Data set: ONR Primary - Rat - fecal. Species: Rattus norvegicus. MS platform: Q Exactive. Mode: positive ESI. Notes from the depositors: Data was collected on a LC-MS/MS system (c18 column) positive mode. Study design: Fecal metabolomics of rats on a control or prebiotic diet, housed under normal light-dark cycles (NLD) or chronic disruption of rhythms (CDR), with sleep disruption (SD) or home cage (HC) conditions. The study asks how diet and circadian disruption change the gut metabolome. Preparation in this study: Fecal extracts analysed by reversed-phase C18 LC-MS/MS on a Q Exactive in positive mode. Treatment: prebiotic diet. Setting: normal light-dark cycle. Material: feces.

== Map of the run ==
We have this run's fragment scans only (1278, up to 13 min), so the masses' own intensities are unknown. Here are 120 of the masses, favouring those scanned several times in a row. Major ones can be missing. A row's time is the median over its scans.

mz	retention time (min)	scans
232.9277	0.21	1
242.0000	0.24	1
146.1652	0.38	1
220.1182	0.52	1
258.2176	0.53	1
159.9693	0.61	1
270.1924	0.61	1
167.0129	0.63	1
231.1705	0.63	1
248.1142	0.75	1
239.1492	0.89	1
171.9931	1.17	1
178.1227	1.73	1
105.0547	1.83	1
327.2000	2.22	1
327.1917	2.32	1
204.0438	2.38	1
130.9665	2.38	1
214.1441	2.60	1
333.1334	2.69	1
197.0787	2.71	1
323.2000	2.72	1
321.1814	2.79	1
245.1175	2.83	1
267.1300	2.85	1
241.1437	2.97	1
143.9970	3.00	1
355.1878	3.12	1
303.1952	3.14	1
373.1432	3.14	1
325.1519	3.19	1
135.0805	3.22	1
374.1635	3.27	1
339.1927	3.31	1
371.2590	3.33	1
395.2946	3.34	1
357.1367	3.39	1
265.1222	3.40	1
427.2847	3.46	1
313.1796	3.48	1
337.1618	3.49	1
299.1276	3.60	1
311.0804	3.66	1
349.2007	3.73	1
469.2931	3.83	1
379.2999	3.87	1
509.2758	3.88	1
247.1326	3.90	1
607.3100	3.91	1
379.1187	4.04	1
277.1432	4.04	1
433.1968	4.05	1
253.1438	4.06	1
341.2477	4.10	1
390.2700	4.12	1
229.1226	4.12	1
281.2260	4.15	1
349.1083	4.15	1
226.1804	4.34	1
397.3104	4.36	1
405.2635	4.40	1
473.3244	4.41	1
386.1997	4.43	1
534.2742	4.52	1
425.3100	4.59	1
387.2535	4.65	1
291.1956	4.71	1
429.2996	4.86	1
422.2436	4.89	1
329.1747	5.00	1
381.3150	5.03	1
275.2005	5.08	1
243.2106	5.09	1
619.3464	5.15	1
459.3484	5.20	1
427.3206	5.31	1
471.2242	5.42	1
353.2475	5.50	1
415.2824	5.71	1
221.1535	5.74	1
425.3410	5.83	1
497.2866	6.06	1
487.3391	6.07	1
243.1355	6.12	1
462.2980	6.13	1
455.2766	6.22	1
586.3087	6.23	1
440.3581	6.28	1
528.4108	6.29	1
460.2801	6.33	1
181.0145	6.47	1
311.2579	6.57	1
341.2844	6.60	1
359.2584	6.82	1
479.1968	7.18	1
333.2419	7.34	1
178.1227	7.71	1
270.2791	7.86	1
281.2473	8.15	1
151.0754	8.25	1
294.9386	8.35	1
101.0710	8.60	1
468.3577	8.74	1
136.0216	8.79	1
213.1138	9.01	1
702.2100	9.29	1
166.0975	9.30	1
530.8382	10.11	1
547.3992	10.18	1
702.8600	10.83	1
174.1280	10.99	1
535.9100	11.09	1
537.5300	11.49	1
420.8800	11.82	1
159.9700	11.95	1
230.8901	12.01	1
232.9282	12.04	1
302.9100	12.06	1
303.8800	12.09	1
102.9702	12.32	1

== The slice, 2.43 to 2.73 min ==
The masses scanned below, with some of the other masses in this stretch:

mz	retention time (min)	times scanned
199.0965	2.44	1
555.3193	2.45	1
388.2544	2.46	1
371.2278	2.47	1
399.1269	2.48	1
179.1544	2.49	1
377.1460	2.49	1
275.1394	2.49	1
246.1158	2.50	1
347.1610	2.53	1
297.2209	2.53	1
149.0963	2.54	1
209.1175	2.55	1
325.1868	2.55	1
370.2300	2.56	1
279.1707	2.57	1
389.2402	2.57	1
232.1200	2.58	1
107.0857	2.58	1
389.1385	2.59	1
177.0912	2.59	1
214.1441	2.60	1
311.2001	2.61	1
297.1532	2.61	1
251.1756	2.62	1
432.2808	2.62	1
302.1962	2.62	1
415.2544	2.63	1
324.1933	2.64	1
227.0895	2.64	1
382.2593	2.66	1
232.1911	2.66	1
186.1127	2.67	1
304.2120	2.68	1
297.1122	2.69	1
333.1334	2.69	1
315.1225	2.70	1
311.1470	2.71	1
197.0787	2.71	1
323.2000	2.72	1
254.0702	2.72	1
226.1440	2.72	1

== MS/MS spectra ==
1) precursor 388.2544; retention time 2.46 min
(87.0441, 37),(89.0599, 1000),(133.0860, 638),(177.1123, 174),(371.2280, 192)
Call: [M+NH4]+ of C16H34O9: Octaethylene glycol, OCCOCCOCCOCCOCCOCCOCCOCCO. Class: Organooxygen compounds.
Ranked candidates for C16H34O9 [M+NH4]+:
- Octaethylene glycol, OCCOCCOCCOCCOCCOCCOCCOCCO: 90%
- not listed: 10%
Peaks:
- 371.2280 C16H35O9+ loss of NH3
- 177.1123 C8H17O4+ from *CCOCCOCCOCCO
- 133.0860 C6H13O3+ from *CCOCCOCCO
- 89.0599 C4H9O2+ from *CCOCCO

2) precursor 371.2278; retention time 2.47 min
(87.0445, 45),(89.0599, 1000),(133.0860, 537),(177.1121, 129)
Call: Comes out with scan 1, and together they fit one molecule, C16H34O9, as [M+NH4]+ there and [M+H]+ here. [M+H]+ of C16H34O9: Octaethylene glycol, OCCOCCOCCOCCOCCOCCOCCOCCO.
Ranked candidates for C16H34O9 [M+H]+:
- Octaethylene glycol, OCCOCCOCCOCCOCCOCCOCCOCCO: 92%
- not listed: 8%
Peaks:
- 177.1121 C8H17O4+ from *CCOCCOCCOCCO
- 133.0860 C6H13O3+ from *CCOCCOCCO
- 89.0599 C4H9O2+ from *CCOCCO
- 87.0445 C4H7O2+

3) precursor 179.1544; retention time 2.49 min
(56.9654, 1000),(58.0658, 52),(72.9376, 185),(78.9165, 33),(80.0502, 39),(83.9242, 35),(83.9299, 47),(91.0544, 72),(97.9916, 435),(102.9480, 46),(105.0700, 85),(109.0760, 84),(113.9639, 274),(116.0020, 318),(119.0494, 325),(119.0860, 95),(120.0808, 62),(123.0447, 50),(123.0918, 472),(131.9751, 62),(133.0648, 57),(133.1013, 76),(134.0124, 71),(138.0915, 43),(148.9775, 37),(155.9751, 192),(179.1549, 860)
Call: Tentative composition C11H19N2+. This spectrum alone may not be enough to confirm it. Some main peaks are unassigned, so the spectrum may be mixed.

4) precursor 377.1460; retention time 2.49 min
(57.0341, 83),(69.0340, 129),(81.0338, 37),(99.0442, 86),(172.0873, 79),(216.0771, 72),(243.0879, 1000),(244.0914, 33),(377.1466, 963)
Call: Riboflavin, C17H20N4O6, [M+H]+, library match (level 2). SMILES Cc1cc2nc3c(=O)[nH]c(=O)nc-3n(CC(O)C(O)C(O)CO)c2cc1C.
Peaks:
- 377.1466 C17H21N4O6+ precursor
- 243.0879 C12H11N4O2+ from *n1c2nc(=O)[nH]c(=O)c-2nc2cc(C)c(C)cc21
- 216.0771 C11H10N3O2+
- 172.0873 C10H10N3+
- 99.0442 C5H7O2+
- 81.0338 C5H5O+
- 69.0340 C4H5O+
- 57.0341 C3H5O+

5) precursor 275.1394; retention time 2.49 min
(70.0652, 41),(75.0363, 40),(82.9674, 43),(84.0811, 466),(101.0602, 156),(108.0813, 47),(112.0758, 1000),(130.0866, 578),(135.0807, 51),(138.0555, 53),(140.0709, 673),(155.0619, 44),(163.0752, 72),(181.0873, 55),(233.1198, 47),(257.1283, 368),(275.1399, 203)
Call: Likely formula C15H18N2O3 ([M+H]+, ion C15H19N2O3+).
Ranked candidates for C15H18N2O3 [M+H]+:
- O=C(O)CCCCNCC(=O)c1c[nH]c2ccccc12 (in silico): 10%
- not listed: 90%
Peaks:
- 275.1399 C15H19N2O3+ precursor
- 257.1283 C15H17N2O2+ loss of H2O
- 163.0752 C10H11O2+
- 140.0709 C7H10NO2+
- 138.0555 C7H8NO2+
- 135.0807 C9H11O+
- 130.0866 C6H12NO2+
- 112.0758 C6H10NO+
- 108.0813 C7H10N+
- 101.0602 C5H9O2+
- 84.0811 C5H10N+
- 70.0652 C4H8N+

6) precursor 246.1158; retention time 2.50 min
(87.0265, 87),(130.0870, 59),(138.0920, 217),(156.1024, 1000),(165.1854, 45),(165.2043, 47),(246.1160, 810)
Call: Tentative composition C11H20NO3S+.
Ranked candidates for C11H19NO3S [M+H]+:
- CC(=O)CSCCCN1C(=O)C(C)CC1O: 10%
- not listed: 90%
Peaks:
- 246.1160 C11H20NO3S+ precursor
- 156.1024 C8H14NO2+ loss of C3H6OS
- 138.0920 C8H12NO+
- 130.0870 C6H12NO2+
- 87.0265 C4H7S+

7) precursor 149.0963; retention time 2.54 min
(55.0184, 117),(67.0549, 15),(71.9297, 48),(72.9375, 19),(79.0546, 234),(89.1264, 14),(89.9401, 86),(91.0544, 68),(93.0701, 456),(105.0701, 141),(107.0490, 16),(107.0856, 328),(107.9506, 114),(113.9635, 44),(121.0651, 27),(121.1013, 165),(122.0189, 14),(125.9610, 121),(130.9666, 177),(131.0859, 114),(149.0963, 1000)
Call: Ion formula C10H13O+; adduct and structure open.
Peaks:
- 149.0963 C10H13O+ precursor
- 131.0859 C10H11+ loss of H2O
- 121.1013 C9H13+ loss of CO
- 121.0651 C8H9O+ loss of C2H4
- 107.0856 C8H11+ loss of C2H2O
- 105.0701 C8H9+ loss of C2H4O
- 93.0701 C7H9+ loss of C3H4O
- 91.0544 C7H7+ loss of C3H6O
- 79.0546 C6H7+ loss of C4H6O
- 55.0184 C3H3O+ loss of C7H10

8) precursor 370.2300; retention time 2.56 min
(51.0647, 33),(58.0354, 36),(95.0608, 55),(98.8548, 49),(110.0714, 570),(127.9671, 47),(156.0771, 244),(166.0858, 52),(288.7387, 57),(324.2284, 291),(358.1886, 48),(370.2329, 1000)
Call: Small ions: 156.0771 C6H10N3O2+, 110.0714 C5H8N3+, 95.0608 C5H7N2+.

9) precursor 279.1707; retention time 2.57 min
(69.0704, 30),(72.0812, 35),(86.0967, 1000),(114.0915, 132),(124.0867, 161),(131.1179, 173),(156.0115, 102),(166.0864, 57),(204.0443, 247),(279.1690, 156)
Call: Likely formula C15H22N2O3 ([M+H]+, ion C15H23N2O3+). Class: Carboxylic acids and derivatives.
Ranked candidates for C15H22N2O3 [M+H]+:
- H-Ile-Phe, CCC(C)C(N)C(=O)NC(Cc1ccccc1)C(=O)O: 16%
- H-Leu-Phe-OH, CC(C)CC(N)C(=O)NC(Cc1ccccc1)C(=O)O: 12%
- not listed: 72%
Peaks:
- 279.1690 C15H23N2O3+ precursor
- 166.0864 C9H12NO2+
- 131.1179 C6H15N2O+
- 114.0915 C6H12NO+
- 86.0967 C5H12N+

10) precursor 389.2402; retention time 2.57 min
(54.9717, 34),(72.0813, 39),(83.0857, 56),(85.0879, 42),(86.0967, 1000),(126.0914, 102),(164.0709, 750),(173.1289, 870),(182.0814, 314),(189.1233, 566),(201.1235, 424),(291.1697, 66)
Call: Likely formula C17H32N4O6 ([M+H]+, ion C17H33N4O6+). Class: Polypeptides.
Ranked candidates for C17H32N4O6 [M+H]+:
- CC(C)CC(NC(=O)C(N)CO)C(=O)NC(CC(C)C)C(=O)NCC(=O)O (in silico): 12%
- CCC(C)C(NC(=O)C(N)CO)C(=O)NC(CC(C)C)C(=O)NCC(=O)O (in silico): 3%
- not listed: 85%
Peaks:
- 291.1697 C16H23N2O3+
- 201.1235 C9H17N2O3+
- 189.1233 C8H17N2O3+
- 182.0814 C9H12NO3+
- 173.1289 C8H17N2O2+
- 164.0709 C9H10NO2+
- 126.0914 C7H12NO+
- 86.0967 C5H12N+
- 83.0857 C6H11+

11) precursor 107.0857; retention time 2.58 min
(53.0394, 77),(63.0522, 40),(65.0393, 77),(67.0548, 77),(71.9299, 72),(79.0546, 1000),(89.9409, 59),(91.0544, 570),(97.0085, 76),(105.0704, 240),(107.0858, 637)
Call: Ion formula C8H11+; adduct and structure open.
Peaks:
- 107.0858 C8H11+ precursor
- 91.0544 C7H7+ loss of CH4
- 79.0546 C6H7+ loss of C2H4
- 67.0548 C5H7+ loss of C3H4
- 65.0393 C5H5+ loss of C3H6
- 53.0394 C4H5+ loss of C4H6

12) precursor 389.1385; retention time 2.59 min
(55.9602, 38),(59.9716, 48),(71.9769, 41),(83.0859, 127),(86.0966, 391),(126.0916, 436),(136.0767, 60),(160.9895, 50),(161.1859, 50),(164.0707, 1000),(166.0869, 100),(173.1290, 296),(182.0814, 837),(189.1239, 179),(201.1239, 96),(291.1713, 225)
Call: Small ions: 173.1290 C8H17N2O2+, 166.0869 C9H12NO2+, 126.0916 C7H12NO+, 86.0966 C5H12N+, 83.0859 C6H11+.

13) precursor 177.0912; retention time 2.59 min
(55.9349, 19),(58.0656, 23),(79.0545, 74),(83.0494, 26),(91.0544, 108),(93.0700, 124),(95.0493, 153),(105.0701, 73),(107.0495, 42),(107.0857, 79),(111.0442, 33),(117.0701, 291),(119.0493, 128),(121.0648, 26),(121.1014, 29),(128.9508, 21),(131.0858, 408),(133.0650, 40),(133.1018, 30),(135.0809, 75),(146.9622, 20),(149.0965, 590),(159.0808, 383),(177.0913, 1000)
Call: Likely formula C11H12O2 ([M+H]+, ion C11H13O2+).
Ranked candidates for C11H12O2 [M+H]+:
- tetracyclo[6.3.0.02,6.05,9]undecane-3,11-dione, O=C1CC2C3CC(=O)C4C3CC2C14: 6%
- 2,3a,5,6,7,7a-hexahydro-1H-cyclopenta[a]pentalene-3,4-dione, O=C1CCC2=C1C1C(=O)CCC1C2: 4%
- not listed: 90%
Peaks:
- 177.0913 C11H13O2+ precursor
- 159.0808 C11H11O+ loss of H2O
- 149.0965 C10H13O+ loss of CO
- 135.0809 C9H11O+ loss of C2H2O
- 133.1018 C10H13+ loss of CO2
- 133.0650 C9H9O+ loss of C2H4O
- 131.0858 C10H11+ loss of CH2O2
- 121.1014 C9H13+ loss of C2O2
- 121.0648 C8H9O+ loss of C3H4O
- 119.0493 C8H7O+ loss of C3H6O
- 117.0701 C9H9+ loss of C2H4O2
- 111.0442 C6H7O2+ loss of C5H6
- 107.0857 C8H11+ loss of C3H2O2
- 107.0495 C7H7O+ loss of C4H6O
- 105.0701 C8H9+ loss of C3H4O2
- 95.0493 C6H7O+ loss of C5H6O
- 93.0700 C7H9+ loss of C4H4O2
- 91.0544 C7H7+ loss of C4H6O2
- 83.0494 C5H7O+ loss of C6H6O
- 79.0545 C6H7+ loss of C5H6O2

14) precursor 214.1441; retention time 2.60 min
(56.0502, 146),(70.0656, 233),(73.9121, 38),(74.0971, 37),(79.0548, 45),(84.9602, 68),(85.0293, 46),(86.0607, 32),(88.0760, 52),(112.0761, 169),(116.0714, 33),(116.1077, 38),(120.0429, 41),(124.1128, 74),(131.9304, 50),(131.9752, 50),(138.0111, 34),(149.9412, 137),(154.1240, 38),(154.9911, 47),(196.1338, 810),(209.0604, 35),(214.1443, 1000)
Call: Ion formula C11H20NO3+; adduct and structure open.
Peaks:
- 214.1443 C11H20NO3+ precursor
- 196.1338 C11H18NO2+ loss of H2O
- 124.1128 C8H14N+ loss of C3H6O3
- 116.1077 C6H14NO+ loss of C5H6O2
- 116.0714 C5H10NO2+ loss of C6H10O
- 112.0761 C6H10NO+
- 88.0760 C4H10NO+
- 86.0607 C4H8NO+
- 85.0293 C4H5O2+
- 79.0548 C6H7+
- 74.0971 C4H12N+
- 70.0656 C4H8N+
- 56.0502 C3H6N+

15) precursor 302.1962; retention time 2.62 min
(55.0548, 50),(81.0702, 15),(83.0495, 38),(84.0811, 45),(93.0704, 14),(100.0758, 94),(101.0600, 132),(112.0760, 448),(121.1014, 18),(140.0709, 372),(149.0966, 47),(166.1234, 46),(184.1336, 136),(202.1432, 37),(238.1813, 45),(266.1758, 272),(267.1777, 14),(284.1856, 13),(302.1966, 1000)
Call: Likely formula C15H27NO5 ([M+H]+, ion C15H28NO5+). Class: Fatty Acyls.
Peaks:
- 302.1966 C15H28NO5+ precursor
- 266.1758 C15H24NO3+ loss of 2 H2O
- 238.1813 C14H24NO2+ loss of CH2O2 + H2O
- 202.1432 C10H20NO3+
- 184.1336 C10H18NO2+
- 166.1234 C10H16NO+
- 149.0966 C10H13O+
- 140.0709 C7H10NO2+
- 121.1014 C9H13+
- 112.0760 C6H10NO+
- 101.0600 C5H9O2+
- 100.0758 C5H10NO+
- 84.0811 C5H10N+
- 83.0495 C5H7O+
- 55.0548 C4H7+

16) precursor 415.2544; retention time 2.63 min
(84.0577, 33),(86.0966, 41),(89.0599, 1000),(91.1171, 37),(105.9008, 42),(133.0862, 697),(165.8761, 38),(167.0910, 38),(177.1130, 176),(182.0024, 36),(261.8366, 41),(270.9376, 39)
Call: [M+H]+ of C18H38O10: Nonaethylene glycol, OCCOCCOCCOCCOCCOCCOCCOCCOCCO.
Ranked candidates for C18H38O10 [M+H]+:
- Nonaethylene glycol, OCCOCCOCCOCCOCCOCCOCCOCCOCCO: 90%
- not listed: 10%
Peaks:
- 177.1130 C8H17O4+ from *CCOCCOCCOCCO
- 133.0862 C6H13O3+ from *CCOCCOCCO
- 89.0599 C4H9O2+ from *CCOCCO

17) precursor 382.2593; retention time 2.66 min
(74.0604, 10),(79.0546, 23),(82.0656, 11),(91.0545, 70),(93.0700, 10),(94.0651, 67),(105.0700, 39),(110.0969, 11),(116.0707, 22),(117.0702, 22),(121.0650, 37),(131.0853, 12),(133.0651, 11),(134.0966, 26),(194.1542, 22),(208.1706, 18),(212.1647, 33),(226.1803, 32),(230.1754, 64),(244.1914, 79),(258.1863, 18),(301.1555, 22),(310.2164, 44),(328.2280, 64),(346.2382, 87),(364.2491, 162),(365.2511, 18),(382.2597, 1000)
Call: Likely formula C21H35NO5 ([M+H]+, ion C21H36NO5+).
Peaks:
- 382.2597 C21H36NO5+ precursor
- 364.2491 C21H34NO4+ loss of H2O
- 346.2382 C21H32NO3+ loss of 2 H2O
- 328.2280 C21H30NO2+ loss of 3 H2O
- 310.2164 C21H28NO+
- 244.1914 C13H26NO3+
- 230.1754 C12H24NO3+
- 226.1803 C13H24NO2+
- 212.1647 C12H22NO2+
- 208.1706 C13H22NO+
- 194.1542 C12H20NO+
- 134.0966 C9H12N+
- 133.0651 C9H9O+
- 131.0853 C10H11+
- 121.0650 C8H9O+
- 117.0702 C9H9+
- 116.0707 C5H10NO2+
- 110.0969 C7H12N+
- 105.0700 C8H9+
- 94.0651 C6H8N+
- 93.0700 C7H9+
- 91.0545 C7H7+
- 82.0656 C5H8N+
- 79.0546 C6H7+
- 74.0604 C3H8NO+

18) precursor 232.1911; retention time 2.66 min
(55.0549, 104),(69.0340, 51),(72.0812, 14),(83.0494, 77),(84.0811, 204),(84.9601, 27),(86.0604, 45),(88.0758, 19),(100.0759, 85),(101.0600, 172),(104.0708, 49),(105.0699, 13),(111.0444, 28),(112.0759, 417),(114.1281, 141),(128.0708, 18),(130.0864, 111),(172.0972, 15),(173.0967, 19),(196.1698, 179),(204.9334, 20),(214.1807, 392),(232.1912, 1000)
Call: Likely formula C12H25NO3 ([M+H]+, ion C12H26NO3+).
Peaks:
- 232.1912 C12H26NO3+ precursor
- 214.1807 C12H24NO2+ loss of H2O
- 196.1698 C12H22NO+ loss of 2 H2O
- 130.0864 C6H12NO2+
- 114.1281 C7H16N+
- 112.0759 C6H10NO+
- 111.0444 C6H7O2+
- 104.0708 C4H10NO2+
- 101.0600 C5H9O2+
- 100.0759 C5H10NO+
- 88.0758 C4H10NO+
- 86.0604 C4H8NO+
- 84.0811 C5H10N+
- 83.0494 C5H7O+
- 69.0340 C4H5O+
- 55.0549 C4H7+

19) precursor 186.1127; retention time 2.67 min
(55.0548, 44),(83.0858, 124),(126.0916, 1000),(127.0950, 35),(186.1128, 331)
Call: Ion formula C9H16NO3+; adduct and structure open.
Peaks:
- 186.1128 C9H16NO3+ precursor
- 126.0916 C7H12NO+ loss of C2H4O2
- 83.0858 C6H11+
- 55.0548 C4H7+

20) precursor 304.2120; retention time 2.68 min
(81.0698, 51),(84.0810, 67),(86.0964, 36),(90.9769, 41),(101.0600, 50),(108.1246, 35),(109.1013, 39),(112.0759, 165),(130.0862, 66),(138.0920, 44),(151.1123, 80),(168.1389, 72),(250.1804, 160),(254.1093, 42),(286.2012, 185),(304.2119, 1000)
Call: Likely formula C15H29NO5 ([M+H]+, ion C15H30NO5+).
Peaks:
- 304.2119 C15H30NO5+ precursor
- 286.2012 C15H28NO4+ loss of H2O
- 250.1804 C15H24NO2+ loss of 3 H2O
- 168.1389 C10H18NO+
- 151.1123 C10H15O+
- 138.0920 C8H12NO+
- 130.0862 C6H12NO2+
- 112.0759 C6H10NO+
- 109.1013 C8H13+
- 101.0600 C5H9O2+
- 86.0964 C5H12N+
- 84.0810 C5H10N+
- 81.0698 C6H9+

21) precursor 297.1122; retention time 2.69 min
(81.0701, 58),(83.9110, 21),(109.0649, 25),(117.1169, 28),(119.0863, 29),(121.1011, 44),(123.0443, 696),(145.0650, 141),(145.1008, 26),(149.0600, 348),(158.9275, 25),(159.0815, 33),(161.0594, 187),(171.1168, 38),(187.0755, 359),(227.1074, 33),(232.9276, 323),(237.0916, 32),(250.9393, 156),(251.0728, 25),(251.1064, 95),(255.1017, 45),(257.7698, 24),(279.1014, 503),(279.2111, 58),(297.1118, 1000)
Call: Ion formula C18H17O4+; adduct and structure open.
Peaks:
- 297.1118 C18H17O4+ precursor
- 279.1014 C18H15O3+ loss of H2O
- 255.1017 C16H15O3+ loss of C2H2O
- 251.1064 C17H15O2+ loss of CH2O2
- 237.0916 C16H13O2+ loss of C2H4O2
- 227.1074 C15H15O2+ loss of C3H2O2
- 187.0755 C12H11O2+
- 161.0594 C10H9O2+
- 159.0815 C11H11O+
- 149.0600 C9H9O2+
- 145.0650 C10H9O+
- 123.0443 C7H7O2+
- 119.0863 C9H11+
- 81.0701 C6H9+

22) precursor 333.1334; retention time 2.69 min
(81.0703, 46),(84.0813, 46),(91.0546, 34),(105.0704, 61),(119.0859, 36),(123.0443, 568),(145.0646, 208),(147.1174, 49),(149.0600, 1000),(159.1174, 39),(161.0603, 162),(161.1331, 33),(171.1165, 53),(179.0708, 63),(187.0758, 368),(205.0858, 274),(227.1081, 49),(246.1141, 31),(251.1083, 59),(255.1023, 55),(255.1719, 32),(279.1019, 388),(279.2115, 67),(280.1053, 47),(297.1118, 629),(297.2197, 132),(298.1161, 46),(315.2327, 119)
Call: Ion formula C18H21O6+; adduct and structure open.
Peaks:
- 297.1118 C18H17O4+ loss of 2 H2O
- 279.1019 C18H15O3+ loss of 3 H2O
- 255.1023 C16H15O3+ loss of C2H6O3
- 205.0858 C12H13O3+
- 187.0758 C12H11O2+
- 179.0708 C10H11O3+
- 171.1165 C13H15+
- 161.0603 C10H9O2+
- 149.0600 C9H9O2+
- 147.1174 C11H15+
- 145.0646 C10H9O+
- 123.0443 C7H7O2+
- 105.0704 C8H9+
- 81.0703 C6H9+

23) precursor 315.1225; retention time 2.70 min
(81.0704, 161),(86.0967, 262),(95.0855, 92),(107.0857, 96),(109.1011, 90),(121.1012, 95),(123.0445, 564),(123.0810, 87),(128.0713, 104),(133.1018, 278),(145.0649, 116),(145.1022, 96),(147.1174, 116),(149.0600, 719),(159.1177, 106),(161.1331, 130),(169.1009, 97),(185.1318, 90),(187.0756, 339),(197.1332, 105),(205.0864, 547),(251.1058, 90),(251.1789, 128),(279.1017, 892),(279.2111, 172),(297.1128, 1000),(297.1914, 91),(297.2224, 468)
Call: Formula only (level 4): C18H18O5, [M+H]+.
Peaks:
- 297.1128 C18H17O4+ loss of H2O
- 279.1017 C18H15O3+ loss of 2 H2O
- 205.0864 C12H13O3+
- 197.1332 C15H17+
- 187.0756 C12H11O2+
- 185.1318 C14H17+
- 169.1009 C13H13+
- 159.1177 C12H15+
- 149.0600 C9H9O2+
- 147.1174 C11H15+
- 145.1022 C11H13+
- 145.0649 C10H9O+
- 133.1018 C10H13+
- 123.0810 C8H11O+
- 123.0445 C7H7O2+
- 121.1012 C9H13+
- 109.1011 C8H13+
- 107.0857 C8H11+
- 95.0855 C7H11+
- 81.0704 C6H9+

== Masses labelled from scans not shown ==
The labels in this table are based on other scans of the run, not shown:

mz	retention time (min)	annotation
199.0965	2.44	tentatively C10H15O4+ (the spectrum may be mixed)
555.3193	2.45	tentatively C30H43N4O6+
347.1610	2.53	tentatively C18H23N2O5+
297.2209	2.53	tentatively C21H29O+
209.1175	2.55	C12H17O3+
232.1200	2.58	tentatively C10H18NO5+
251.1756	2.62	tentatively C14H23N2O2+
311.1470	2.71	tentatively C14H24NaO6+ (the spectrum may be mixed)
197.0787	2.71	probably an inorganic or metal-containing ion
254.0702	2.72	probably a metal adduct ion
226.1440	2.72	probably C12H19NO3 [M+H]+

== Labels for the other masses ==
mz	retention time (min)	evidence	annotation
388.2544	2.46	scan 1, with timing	probably [M+NH4]+ of the molecule that gives 371.2278 (Octaethylene glycol), usually a lab contaminant
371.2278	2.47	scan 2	Octaethylene glycol, C16H34O9 [M+H]+, usually a lab contaminant
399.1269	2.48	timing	probably [M+Na]+ of the molecule that gives 377.1460 (putatively Riboflavin)
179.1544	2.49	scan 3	tentatively C11H19N2+ (the spectrum may be mixed)
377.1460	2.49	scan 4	putatively Riboflavin, C17H20N4O6 [M+H]+
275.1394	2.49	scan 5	probably C15H18N2O3 [M+H]+
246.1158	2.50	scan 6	tentatively C11H20NO3S+
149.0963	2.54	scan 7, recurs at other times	C10H13O+ (perhaps background, or a peak's tail)
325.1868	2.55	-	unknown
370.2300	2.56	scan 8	unknown
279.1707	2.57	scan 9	probably C15H22N2O3 [M+H]+
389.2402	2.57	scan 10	probably C17H32N4O6 [M+H]+
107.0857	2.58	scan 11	C8H11+
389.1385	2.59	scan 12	unknown
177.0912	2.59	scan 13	probably C11H12O2 [M+H]+
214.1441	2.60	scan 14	C11H20NO3+
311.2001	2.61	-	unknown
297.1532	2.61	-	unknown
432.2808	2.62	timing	probably [M+NH4]+ of the molecule that gives 415.2544 (Nonaethylene glycol), usually a lab contaminant
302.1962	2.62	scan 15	probably C15H27NO5 [M+H]+
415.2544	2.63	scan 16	Nonaethylene glycol, C18H38O10 [M+H]+, usually a lab contaminant
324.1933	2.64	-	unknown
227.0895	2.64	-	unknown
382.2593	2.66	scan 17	probably C21H35NO5 [M+H]+
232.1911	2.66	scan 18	probably C12H25NO3 [M+H]+
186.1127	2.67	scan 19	C9H16NO3+
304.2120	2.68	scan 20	probably C15H29NO5 [M+H]+
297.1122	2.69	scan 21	C18H17O4+
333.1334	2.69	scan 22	C18H21O6+
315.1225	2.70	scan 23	probably C18H18O5 [M+H]+
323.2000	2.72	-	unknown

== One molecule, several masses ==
- At 2.47 min, 2 masses probably come from one molecule, Octaethylene glycol (C16H34O9), usually a lab contaminant: 371.2278 [M+H]+ and 388.2544 [M+NH4]+.
- At 2.49 min, 2 masses probably come from one molecule, putatively Riboflavin (C17H20N4O6): 377.1460 [M+H]+ and 399.1269 [M+Na]+.
- At 2.63 min, 2 masses probably come from one molecule, Nonaethylene glycol (C18H38O10), usually a lab contaminant: 415.2544 [M+H]+ and 432.2808 [M+NH4]+.